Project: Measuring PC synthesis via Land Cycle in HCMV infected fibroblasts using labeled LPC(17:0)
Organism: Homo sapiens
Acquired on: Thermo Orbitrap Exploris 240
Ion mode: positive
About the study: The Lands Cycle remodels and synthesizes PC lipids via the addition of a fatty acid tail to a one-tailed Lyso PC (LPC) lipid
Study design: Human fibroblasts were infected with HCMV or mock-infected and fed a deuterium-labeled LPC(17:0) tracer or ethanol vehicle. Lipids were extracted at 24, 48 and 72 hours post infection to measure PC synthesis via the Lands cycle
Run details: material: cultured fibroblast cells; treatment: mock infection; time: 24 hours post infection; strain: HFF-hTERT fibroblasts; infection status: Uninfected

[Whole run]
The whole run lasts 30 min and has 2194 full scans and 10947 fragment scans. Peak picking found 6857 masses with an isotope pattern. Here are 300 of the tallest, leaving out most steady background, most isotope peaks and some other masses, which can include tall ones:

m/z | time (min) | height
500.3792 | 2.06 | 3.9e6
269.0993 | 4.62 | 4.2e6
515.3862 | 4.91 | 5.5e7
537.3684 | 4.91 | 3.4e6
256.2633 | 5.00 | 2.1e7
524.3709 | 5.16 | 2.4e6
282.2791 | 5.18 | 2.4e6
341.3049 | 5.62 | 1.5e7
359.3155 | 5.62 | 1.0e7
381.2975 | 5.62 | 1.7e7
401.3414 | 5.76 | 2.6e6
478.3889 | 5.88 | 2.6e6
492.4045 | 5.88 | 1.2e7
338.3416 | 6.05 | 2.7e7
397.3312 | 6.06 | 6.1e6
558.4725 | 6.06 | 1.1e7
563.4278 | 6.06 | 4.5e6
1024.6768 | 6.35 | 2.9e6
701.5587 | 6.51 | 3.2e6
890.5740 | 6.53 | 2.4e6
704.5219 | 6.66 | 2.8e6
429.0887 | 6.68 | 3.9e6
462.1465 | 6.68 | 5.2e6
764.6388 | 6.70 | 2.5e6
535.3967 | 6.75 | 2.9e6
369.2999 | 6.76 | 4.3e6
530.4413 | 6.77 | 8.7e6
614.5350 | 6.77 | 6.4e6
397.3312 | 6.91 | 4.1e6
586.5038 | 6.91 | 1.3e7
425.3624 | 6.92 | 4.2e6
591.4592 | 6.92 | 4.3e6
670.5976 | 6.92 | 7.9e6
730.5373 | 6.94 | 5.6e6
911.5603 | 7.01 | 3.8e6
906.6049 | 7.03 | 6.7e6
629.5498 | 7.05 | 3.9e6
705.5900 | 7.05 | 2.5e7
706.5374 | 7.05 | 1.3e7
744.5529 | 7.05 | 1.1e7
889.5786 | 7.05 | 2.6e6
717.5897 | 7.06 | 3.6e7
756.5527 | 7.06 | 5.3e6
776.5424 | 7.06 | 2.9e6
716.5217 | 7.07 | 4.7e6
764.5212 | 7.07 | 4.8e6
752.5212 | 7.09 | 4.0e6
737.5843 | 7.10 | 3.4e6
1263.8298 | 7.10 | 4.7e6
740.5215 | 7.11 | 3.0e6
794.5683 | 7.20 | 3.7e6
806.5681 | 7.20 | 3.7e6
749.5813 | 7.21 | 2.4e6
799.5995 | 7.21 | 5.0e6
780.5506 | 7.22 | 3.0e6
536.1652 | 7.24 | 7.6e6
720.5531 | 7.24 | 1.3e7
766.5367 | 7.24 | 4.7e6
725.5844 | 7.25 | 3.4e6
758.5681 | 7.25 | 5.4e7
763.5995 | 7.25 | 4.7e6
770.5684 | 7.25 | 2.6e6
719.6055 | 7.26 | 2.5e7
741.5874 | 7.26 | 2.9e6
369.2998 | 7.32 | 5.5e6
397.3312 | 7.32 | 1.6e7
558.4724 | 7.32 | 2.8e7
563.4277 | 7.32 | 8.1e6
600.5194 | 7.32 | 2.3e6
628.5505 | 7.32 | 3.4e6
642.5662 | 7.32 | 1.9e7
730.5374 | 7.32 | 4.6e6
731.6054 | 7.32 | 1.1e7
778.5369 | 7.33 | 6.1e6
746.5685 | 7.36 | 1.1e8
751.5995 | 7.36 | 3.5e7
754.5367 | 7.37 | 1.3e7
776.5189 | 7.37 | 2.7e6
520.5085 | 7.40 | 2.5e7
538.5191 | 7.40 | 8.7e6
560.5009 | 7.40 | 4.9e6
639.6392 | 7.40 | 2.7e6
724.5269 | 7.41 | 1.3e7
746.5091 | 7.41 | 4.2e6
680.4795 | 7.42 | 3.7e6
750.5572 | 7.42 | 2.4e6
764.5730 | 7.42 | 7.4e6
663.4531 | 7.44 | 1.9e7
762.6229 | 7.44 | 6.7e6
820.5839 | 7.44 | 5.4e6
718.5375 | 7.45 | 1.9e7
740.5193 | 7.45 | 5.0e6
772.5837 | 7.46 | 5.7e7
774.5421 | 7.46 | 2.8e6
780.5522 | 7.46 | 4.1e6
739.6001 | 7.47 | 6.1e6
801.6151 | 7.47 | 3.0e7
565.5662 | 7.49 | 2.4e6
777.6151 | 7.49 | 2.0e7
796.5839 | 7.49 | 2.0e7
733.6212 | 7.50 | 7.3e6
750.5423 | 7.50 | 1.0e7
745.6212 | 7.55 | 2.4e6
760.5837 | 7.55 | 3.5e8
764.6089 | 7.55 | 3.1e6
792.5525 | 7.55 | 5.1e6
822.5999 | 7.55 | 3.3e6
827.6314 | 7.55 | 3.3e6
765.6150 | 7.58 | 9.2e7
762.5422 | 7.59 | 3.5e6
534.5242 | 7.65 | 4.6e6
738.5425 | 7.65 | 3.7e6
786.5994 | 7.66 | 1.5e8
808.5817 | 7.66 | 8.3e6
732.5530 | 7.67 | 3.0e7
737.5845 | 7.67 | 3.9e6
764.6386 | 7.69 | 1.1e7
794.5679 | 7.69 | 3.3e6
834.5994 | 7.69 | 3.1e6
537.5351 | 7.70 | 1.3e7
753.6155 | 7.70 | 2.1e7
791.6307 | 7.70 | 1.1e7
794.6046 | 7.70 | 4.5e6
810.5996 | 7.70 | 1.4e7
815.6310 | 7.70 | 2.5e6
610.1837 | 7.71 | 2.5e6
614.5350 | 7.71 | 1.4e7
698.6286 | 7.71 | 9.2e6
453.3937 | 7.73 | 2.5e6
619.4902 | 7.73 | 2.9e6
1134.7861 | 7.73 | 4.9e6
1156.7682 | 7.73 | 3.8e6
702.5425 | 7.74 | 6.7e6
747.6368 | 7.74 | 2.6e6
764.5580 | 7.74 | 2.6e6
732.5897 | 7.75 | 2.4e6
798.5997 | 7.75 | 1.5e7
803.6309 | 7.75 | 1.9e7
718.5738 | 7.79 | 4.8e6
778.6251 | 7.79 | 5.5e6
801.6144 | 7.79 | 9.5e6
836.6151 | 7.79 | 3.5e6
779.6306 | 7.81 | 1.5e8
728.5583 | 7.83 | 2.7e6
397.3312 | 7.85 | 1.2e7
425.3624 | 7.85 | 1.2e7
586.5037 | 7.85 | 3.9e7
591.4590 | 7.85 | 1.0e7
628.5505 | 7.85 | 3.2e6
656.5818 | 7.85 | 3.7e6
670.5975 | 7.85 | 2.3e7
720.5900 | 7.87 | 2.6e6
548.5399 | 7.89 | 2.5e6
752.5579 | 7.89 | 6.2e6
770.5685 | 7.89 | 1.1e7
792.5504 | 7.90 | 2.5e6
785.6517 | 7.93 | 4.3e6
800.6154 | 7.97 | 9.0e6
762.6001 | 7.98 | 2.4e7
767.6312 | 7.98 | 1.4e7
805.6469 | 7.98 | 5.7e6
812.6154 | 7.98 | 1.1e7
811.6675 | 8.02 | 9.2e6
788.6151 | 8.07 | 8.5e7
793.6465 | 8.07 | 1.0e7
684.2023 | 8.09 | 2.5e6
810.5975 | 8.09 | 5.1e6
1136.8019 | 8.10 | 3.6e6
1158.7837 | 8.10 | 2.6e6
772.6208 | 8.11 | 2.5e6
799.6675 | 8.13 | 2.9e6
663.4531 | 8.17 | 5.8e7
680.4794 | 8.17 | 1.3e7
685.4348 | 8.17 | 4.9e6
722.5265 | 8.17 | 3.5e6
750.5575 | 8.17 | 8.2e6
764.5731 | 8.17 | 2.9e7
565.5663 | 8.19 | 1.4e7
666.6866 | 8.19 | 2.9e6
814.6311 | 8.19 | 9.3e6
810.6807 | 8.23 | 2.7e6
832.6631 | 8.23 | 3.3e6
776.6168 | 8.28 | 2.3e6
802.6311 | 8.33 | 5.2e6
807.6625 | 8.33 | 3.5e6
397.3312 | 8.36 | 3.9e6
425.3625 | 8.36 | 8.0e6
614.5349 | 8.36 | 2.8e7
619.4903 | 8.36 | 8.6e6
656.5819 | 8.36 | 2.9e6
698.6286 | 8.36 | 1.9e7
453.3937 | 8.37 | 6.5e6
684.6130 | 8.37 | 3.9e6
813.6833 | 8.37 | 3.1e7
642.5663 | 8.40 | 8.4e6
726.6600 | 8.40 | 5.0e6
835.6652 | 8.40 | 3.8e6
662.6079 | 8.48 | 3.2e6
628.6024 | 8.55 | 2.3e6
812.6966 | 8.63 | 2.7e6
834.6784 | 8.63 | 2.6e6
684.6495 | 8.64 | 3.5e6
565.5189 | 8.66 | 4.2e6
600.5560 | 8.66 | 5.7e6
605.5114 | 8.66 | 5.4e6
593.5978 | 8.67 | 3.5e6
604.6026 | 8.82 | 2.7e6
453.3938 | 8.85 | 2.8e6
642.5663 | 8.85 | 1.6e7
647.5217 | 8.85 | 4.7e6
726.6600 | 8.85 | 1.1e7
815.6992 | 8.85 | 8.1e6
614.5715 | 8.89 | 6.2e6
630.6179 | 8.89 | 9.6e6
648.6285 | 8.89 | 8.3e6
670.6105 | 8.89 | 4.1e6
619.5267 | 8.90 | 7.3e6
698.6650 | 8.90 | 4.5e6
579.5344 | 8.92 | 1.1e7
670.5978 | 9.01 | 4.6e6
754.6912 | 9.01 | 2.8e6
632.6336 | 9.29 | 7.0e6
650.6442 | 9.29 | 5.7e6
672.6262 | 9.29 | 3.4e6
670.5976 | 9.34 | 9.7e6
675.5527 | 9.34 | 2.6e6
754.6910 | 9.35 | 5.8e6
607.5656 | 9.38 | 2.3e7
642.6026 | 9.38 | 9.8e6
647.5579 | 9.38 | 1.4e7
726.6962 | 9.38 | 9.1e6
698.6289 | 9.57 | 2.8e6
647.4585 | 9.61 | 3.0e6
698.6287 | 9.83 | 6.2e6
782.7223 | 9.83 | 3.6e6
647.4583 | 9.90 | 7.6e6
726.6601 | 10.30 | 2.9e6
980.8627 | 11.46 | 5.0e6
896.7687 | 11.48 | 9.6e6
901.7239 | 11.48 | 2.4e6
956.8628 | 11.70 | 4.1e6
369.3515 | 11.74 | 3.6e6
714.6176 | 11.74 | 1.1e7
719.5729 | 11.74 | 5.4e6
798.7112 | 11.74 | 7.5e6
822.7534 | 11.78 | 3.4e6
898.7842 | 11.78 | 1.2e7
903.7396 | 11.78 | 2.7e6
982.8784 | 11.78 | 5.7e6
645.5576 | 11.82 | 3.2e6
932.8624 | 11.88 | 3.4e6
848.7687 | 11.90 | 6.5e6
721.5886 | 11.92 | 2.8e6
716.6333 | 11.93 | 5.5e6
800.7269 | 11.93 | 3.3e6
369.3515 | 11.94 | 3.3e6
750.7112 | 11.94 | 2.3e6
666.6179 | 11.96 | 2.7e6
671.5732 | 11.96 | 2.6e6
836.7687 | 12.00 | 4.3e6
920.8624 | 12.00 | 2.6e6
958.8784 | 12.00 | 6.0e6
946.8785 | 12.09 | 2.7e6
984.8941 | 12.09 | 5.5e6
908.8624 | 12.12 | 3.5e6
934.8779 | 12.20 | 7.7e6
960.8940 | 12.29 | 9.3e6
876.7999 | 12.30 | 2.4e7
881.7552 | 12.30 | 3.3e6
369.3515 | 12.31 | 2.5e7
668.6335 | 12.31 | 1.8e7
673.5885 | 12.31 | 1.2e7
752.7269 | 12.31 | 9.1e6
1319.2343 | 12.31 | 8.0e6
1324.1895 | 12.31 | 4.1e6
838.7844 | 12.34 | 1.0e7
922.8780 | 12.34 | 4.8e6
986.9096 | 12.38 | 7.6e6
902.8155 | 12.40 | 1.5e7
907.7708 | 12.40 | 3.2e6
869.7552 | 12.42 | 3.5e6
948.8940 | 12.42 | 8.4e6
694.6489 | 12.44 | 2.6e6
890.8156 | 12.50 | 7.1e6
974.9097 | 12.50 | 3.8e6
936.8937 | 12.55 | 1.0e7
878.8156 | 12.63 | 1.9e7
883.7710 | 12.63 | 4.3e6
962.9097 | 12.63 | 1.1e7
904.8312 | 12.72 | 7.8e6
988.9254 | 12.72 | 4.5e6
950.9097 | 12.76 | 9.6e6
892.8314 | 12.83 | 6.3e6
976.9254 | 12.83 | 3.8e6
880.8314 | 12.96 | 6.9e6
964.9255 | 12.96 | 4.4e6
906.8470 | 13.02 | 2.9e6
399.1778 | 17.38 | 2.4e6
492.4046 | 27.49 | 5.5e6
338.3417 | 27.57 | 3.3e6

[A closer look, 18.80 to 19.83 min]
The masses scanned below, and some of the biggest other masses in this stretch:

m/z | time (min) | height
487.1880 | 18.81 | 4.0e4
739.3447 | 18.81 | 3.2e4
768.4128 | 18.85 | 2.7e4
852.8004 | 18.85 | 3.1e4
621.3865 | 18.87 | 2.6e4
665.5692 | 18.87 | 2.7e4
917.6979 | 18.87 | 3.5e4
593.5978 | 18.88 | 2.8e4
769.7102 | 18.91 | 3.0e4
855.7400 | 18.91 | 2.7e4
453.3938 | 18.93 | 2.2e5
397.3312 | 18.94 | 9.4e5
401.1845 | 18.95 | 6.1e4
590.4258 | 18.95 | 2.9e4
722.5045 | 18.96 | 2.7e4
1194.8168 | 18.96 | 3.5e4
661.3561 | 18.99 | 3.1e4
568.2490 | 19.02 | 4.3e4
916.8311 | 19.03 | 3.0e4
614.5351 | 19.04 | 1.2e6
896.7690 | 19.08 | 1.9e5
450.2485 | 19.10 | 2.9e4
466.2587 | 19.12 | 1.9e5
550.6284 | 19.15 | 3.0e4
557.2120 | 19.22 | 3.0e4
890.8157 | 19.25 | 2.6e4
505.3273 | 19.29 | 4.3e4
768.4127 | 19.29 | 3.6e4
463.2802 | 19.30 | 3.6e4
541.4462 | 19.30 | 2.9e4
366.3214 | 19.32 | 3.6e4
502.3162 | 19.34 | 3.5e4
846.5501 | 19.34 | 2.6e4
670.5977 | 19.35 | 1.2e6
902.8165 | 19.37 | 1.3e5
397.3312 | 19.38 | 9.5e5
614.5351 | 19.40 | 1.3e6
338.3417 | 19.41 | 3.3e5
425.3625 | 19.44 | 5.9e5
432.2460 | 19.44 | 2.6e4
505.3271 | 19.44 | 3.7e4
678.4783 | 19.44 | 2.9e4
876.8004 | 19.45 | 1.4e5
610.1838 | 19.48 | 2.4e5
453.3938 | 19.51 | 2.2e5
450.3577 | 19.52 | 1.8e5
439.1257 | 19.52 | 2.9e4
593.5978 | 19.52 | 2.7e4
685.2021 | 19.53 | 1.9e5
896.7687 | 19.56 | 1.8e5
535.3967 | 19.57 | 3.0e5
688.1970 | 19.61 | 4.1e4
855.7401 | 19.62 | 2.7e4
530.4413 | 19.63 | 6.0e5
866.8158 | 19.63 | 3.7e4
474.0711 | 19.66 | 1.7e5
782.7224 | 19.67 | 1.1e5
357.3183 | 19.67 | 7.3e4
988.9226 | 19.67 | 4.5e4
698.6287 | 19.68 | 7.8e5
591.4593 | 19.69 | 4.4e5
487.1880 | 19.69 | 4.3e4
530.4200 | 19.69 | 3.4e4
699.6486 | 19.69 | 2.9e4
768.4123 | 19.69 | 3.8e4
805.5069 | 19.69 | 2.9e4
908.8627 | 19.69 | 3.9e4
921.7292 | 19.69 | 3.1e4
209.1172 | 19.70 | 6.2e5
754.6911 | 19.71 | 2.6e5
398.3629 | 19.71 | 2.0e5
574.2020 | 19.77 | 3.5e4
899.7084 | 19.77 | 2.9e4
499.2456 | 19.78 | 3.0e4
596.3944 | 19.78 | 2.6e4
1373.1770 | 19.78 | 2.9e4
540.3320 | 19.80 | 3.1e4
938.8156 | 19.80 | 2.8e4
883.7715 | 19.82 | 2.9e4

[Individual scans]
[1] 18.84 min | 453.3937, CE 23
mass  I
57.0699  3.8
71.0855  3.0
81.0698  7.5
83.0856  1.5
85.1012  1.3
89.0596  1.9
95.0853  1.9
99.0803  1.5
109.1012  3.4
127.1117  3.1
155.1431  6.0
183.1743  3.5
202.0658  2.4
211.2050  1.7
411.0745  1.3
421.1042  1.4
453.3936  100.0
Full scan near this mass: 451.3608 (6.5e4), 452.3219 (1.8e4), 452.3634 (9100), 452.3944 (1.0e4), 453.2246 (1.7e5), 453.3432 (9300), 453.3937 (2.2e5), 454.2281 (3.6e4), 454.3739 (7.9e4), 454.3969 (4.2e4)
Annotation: Composition C28H53O4+; not identified further. Confidence 0.94.

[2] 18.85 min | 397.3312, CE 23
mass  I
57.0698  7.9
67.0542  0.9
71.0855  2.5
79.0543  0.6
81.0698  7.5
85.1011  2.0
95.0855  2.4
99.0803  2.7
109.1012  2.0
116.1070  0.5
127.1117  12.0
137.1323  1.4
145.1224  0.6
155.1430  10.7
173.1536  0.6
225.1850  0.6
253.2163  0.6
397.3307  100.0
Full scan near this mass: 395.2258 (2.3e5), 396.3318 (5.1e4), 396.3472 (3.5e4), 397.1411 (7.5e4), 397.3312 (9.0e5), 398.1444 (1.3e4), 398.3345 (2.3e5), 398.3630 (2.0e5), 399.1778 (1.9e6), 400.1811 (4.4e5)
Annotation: Peaks explained: 155.1430 C10H19O+, 127.1117 C8H15O+, 57.0698 C4H9+. Composition C24H45O4+; not identified further. Confidence 0.99. Likely class: Fatty Acyls. May be an in-source fragment.

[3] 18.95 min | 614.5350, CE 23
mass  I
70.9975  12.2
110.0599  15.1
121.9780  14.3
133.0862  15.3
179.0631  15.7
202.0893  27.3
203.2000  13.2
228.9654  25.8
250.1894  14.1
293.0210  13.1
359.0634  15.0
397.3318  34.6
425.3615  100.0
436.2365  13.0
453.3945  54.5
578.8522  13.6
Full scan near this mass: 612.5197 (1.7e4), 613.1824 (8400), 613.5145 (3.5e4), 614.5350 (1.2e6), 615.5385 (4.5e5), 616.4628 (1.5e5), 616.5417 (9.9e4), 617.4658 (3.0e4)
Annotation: Peaks explained: 453.3945 C28H53O4+, 425.3615 C26H49O4+, 397.3318 C24H45O4+. Ion formula probably C36H72NO6+.

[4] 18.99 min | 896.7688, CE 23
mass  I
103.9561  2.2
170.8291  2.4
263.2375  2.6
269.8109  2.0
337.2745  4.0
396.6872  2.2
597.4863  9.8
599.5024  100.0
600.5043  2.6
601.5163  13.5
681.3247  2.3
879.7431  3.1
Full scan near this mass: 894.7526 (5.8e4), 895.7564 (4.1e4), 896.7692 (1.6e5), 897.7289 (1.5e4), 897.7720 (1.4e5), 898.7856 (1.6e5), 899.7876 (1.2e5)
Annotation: Lipid: TG 54:6 (C57H98O6, [M+NH4]+).

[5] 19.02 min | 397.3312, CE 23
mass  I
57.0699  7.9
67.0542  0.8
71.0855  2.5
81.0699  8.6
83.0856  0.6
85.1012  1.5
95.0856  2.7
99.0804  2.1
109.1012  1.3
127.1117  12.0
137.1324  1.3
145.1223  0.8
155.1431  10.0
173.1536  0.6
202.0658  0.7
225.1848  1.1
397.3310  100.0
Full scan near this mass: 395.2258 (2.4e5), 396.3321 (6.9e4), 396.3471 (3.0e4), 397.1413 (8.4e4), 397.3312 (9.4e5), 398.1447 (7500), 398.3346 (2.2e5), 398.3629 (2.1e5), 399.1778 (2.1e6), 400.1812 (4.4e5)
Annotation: Fragments: 155.1431 C10H19O+, 127.1117 C8H15O+. Composition C24H45O4+; not identified further. May be an in-source fragment. Confidence 0.99.

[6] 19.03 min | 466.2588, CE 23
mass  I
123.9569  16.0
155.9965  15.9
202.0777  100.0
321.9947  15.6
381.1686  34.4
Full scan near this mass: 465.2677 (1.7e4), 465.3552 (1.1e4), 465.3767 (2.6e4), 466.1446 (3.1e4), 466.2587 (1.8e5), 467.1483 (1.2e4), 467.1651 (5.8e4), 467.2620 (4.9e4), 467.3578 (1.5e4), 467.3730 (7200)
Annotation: Candidate ion formulas, none certain: C28H36NO5+, score 0.49.

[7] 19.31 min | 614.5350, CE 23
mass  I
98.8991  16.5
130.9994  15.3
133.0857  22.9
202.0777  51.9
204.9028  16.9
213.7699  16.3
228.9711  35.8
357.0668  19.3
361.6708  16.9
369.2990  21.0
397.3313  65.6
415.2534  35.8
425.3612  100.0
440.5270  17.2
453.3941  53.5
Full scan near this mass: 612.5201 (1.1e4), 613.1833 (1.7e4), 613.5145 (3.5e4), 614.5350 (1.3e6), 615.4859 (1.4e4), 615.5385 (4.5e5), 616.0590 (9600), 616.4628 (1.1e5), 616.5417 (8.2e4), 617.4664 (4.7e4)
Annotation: Likely formula C36H68O6 ([M+NH4]+, ion C36H72NO6+). Confidence 0.95.

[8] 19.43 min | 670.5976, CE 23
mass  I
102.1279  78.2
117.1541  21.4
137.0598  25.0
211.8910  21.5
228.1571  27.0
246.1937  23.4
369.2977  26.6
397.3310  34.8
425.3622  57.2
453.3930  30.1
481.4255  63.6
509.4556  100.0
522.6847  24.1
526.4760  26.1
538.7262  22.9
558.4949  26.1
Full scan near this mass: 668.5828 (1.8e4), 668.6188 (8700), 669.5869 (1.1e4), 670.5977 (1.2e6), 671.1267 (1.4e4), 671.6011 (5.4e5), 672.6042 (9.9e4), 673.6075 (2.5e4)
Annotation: Composition C40H80NO6+; not identified further. Confidence 0.99. Likely class: Glycerolipids.

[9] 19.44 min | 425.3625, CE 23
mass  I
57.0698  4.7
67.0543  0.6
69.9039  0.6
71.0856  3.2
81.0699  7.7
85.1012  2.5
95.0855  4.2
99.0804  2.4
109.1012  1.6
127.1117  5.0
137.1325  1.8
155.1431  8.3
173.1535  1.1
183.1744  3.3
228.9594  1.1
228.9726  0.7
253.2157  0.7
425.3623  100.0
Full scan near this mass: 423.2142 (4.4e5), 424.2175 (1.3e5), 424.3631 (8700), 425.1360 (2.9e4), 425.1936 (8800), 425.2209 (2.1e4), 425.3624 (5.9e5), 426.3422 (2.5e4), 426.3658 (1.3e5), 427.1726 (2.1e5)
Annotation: Composition C26H49O4+; not identified further. May be an in-source fragment. Confidence 1.00.

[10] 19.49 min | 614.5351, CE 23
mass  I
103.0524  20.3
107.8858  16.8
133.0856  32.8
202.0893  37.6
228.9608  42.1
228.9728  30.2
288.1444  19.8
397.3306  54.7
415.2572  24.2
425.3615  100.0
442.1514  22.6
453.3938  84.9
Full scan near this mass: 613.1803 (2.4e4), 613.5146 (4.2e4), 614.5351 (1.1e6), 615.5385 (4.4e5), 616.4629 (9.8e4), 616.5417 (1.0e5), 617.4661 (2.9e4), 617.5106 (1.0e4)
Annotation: Peaks explained: 453.3938 C28H53O4+, 425.3615 C26H49O4+. Ion formula probably C36H72NO6+.

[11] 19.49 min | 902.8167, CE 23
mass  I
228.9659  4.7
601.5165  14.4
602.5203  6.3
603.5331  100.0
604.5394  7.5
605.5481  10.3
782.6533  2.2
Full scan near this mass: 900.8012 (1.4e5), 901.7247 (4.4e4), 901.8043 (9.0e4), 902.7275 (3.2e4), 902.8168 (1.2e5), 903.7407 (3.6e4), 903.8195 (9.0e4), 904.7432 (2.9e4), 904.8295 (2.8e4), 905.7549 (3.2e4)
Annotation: [M+NH4]+ of TG 54:3, C57H104O6 (rule-based lipid annotation).

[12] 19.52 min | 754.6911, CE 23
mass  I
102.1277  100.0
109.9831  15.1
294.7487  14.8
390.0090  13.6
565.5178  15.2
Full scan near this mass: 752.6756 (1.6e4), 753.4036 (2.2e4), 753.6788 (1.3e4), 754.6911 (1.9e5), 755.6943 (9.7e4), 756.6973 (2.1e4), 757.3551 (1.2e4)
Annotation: Composition C46H92NO6+; not identified further. Confidence 0.93. Likely class: Glycerolipids.

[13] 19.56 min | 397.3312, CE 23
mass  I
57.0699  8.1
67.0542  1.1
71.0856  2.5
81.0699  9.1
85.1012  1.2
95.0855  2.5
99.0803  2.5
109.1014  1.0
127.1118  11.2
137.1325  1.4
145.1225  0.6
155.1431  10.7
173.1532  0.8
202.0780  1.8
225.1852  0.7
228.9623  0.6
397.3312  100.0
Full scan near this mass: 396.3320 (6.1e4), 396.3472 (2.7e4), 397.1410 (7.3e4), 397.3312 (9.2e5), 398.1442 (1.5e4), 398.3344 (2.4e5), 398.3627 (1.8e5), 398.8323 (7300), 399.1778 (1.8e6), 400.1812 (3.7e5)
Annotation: Composition C24H45O4+; not identified further. May be an in-source fragment. Confidence 0.99.

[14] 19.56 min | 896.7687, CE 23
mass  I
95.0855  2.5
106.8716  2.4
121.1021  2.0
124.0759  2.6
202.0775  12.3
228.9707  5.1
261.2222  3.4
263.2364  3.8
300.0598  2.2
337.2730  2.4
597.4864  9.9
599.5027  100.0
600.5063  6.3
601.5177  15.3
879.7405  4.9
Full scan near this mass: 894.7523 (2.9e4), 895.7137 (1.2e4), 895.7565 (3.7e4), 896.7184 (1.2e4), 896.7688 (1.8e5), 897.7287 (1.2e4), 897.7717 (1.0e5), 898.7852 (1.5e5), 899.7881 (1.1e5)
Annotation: Peaks explained: 601.5177 C39H69O4+, 599.5027 C39H67O4+, 597.4864 C39H65O4+. triacylglycerol; TG 54:6; C57H98O6; [M+NH4]+.

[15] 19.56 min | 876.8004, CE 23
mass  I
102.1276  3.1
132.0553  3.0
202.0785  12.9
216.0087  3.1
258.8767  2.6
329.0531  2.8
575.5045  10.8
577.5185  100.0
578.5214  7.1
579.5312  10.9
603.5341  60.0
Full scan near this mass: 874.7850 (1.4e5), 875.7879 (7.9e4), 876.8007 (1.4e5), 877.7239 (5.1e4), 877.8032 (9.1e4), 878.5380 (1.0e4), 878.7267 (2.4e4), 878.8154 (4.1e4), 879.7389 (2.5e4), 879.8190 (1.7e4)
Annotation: Peaks explained: 603.5341 C39H71O4+, 577.5185 C37H69O4+, 575.5045 C37H67O4+. Level 3: TG 52:2 | C55H102O6 | [M+NH4]+.

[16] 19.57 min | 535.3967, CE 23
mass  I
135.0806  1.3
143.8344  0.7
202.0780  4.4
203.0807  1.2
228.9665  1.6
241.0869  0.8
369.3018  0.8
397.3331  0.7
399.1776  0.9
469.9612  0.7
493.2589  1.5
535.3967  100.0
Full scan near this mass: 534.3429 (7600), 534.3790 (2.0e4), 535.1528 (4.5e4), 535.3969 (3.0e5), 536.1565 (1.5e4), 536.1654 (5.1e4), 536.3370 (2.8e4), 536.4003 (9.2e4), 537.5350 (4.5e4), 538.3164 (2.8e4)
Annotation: Ion formula probably C30H56NaO6+. This ion alone may not settle the call.

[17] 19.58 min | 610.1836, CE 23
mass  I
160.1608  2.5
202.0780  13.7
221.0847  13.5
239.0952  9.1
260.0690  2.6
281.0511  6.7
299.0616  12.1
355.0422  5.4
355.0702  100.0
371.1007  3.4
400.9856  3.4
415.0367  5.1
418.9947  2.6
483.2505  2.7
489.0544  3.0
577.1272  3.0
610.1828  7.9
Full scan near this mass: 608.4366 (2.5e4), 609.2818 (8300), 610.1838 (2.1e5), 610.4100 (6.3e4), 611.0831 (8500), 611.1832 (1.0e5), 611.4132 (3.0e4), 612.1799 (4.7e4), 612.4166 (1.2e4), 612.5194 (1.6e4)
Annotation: Likely siloxane background ion. Confidence 0.95.

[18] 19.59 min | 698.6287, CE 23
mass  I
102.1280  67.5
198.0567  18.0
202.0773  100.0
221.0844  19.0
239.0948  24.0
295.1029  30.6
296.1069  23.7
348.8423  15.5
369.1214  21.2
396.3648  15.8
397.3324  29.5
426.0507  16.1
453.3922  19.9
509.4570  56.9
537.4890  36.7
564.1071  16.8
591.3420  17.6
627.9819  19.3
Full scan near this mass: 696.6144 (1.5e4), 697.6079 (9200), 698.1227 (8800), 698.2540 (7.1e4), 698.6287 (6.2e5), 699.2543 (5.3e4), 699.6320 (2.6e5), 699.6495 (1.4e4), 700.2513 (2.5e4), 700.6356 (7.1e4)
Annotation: Composition C42H84NO6+; not identified further.

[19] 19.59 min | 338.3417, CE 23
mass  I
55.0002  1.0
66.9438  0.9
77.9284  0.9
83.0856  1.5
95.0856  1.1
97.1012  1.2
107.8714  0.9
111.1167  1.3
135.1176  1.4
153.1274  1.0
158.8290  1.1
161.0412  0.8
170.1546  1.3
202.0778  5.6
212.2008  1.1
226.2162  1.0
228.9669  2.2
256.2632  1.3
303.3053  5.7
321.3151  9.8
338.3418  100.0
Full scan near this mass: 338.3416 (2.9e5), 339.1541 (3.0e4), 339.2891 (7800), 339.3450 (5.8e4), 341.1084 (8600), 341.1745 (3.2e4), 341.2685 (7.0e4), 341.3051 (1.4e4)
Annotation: Tentatively the lipid FA 22:1 amide (C22H43NO, [M+H]+). Confidence 0.53.

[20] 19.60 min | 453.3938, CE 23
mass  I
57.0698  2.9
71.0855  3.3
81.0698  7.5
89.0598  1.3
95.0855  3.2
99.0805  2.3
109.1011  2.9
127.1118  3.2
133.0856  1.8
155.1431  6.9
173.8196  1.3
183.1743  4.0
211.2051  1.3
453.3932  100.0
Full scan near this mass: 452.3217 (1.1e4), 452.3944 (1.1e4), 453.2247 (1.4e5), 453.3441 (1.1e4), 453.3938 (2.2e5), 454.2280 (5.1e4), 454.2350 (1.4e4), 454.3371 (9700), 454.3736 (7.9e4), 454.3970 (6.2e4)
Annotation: Composition C28H53O4+; not identified further. May be an in-source fragment. Confidence 0.94.

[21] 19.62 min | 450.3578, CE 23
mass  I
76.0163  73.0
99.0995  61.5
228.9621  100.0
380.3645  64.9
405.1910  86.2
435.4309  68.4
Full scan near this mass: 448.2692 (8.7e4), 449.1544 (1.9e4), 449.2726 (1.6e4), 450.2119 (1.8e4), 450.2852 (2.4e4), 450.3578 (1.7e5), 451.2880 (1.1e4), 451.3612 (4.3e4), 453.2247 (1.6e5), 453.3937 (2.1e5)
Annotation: Ion formula probably C27H48NO4+. Some main peaks are unassigned, so the spectrum may be mixed.

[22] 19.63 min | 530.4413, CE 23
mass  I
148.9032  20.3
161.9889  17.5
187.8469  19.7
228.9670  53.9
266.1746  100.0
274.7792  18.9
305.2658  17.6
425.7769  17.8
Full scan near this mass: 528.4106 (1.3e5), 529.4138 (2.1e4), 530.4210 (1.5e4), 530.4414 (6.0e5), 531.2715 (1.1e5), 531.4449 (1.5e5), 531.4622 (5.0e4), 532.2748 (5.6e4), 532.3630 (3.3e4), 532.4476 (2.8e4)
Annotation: Ion formula probably C30H60NO6+. This scan alone may not settle the call. Some main peaks are unassigned, so the spectrum may be mixed.

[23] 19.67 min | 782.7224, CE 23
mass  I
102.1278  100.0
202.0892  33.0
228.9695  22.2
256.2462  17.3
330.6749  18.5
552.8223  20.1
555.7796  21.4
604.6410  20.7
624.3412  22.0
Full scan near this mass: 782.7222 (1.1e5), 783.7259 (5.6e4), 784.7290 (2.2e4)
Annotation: Composition C48H96NO6+; not identified further.

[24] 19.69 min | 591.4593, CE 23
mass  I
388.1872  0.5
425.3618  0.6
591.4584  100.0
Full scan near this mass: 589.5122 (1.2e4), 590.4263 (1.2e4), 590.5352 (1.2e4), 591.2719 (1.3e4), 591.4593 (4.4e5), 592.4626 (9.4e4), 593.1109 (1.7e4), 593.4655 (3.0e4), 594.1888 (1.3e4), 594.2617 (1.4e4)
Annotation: Ion formula probably C34H64NaO6+.

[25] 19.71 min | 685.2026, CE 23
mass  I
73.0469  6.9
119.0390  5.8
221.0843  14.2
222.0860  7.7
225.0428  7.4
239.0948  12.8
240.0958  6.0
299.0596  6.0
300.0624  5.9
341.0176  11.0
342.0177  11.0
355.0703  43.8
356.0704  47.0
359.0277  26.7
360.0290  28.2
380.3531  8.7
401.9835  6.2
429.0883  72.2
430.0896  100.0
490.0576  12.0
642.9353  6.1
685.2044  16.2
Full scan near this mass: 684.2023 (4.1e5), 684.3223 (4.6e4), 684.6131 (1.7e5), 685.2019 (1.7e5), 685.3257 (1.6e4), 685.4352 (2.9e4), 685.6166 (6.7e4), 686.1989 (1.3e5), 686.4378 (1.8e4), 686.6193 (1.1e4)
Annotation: Likely siloxane background ion. Confidence 0.95. The spectrum may be mixed.

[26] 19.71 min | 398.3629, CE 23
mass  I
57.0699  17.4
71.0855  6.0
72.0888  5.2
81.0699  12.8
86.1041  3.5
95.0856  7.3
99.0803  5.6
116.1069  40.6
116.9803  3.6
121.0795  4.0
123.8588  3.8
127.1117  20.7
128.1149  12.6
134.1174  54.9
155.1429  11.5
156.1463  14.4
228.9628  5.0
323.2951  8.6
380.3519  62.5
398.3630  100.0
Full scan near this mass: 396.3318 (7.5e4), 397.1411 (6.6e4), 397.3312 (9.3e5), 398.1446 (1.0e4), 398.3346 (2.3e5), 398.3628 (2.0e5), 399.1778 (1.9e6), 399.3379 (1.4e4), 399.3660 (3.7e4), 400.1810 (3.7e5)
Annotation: Tentatively the lipid FA 18:1 amide of diisopropanolamine (C24H47NO3, [M+H]+). Confidence 0.58. The spectrum may be mixed.

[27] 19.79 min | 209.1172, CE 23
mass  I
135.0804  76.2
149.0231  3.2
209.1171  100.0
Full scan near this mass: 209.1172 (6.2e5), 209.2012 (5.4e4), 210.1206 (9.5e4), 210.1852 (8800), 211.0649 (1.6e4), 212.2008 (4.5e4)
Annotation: Likely formula C12H16O3 ([M+H]+, ion C12H17O3+). Confidence 0.84.

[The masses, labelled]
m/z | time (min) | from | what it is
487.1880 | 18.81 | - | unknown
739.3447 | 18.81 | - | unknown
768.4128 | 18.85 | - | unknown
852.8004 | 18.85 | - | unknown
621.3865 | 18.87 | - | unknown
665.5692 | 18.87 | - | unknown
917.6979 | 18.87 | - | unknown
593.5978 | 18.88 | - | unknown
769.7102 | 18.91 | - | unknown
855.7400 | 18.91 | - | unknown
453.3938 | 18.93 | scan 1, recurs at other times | C28H53O4+ (perhaps background, or a peak's tail)
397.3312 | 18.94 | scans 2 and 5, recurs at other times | C24H45O4+ (perhaps background, or a peak's tail)
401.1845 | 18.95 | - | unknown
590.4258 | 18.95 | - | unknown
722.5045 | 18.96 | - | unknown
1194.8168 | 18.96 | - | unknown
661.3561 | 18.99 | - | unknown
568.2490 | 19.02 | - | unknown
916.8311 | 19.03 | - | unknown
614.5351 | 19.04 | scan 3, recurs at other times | tentatively C36H72NO6+ (perhaps background, or a peak's tail)
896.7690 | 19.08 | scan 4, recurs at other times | TG 54:6, C57H98O6 [M+NH4]+ (perhaps background, or a peak's tail)
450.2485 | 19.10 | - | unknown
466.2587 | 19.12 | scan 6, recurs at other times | unknown (perhaps background, or a peak's tail)
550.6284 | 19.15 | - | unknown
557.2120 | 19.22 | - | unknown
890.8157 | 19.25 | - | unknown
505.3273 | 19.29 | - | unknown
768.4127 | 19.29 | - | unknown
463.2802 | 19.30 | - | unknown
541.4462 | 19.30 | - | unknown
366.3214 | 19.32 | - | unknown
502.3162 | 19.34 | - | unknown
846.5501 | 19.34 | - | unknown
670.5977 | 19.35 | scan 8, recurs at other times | C40H80NO6+ (perhaps background, or a peak's tail)
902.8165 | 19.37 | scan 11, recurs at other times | TG 54:3, C57H104O6 [M+NH4]+ (perhaps background, or a peak's tail)
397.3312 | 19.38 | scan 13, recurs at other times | C24H45O4+ (perhaps background, or a peak's tail)
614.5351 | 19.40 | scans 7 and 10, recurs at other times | probably C36H68O6 [M+NH4]+ (perhaps background, or a peak's tail)
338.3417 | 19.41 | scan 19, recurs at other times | tentatively FA 22:1 amide, C22H43NO [M+H]+, usually a lab contaminant (perhaps background, or a peak's tail)
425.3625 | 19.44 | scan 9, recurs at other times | C26H49O4+ (perhaps background, or a peak's tail)
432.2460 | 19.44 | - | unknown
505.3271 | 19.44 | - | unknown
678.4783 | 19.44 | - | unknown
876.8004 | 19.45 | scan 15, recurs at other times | TG 52:2, C55H102O6 [M+NH4]+ (perhaps background, or a peak's tail)
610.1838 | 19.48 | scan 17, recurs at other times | probably a siloxane background ion (perhaps background, or a peak's tail)
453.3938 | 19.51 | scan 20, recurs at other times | C28H53O4+ (perhaps background, or a peak's tail)
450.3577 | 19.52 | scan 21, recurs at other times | tentatively C27H48NO4+ (the spectrum may be mixed) (perhaps background, or a peak's tail)
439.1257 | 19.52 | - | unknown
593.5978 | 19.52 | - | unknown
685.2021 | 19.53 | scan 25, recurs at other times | probably a siloxane background ion (perhaps background, or a peak's tail)
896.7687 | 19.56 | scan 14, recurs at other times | TG 54:6, C57H98O6 [M+NH4]+ (perhaps background, or a peak's tail)
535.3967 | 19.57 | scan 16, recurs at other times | tentatively C30H56NaO6+ (perhaps background, or a peak's tail)
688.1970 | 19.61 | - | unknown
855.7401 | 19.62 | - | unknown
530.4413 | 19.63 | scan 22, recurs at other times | tentatively C30H60NO6+ (the spectrum may be mixed) (perhaps background, or a peak's tail)
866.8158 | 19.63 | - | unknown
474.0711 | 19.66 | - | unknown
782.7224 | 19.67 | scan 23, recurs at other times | probably C48H96NO6+ (perhaps background, or a peak's tail)
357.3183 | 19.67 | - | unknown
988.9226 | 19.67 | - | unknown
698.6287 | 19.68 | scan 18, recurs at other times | probably C42H84NO6+ (perhaps background, or a peak's tail)
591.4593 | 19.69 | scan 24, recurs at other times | tentatively C34H64NaO6+ (perhaps background, or a peak's tail)
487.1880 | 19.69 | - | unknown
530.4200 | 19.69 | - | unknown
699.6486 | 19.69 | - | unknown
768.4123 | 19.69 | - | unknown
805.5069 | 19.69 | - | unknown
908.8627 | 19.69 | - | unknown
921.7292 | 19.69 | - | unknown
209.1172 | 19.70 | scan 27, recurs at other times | probably C12H16O3 [M+H]+ (perhaps background, or a peak's tail)
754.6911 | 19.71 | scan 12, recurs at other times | C46H92NO6+ (perhaps background, or a peak's tail)
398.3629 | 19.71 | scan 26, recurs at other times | tentatively FA 18:1 amide of diisopropanolamine, C24H47NO3 [M+H]+ (the spectrum may be mixed), usually a lab contaminant (perhaps background, or a peak's tail)
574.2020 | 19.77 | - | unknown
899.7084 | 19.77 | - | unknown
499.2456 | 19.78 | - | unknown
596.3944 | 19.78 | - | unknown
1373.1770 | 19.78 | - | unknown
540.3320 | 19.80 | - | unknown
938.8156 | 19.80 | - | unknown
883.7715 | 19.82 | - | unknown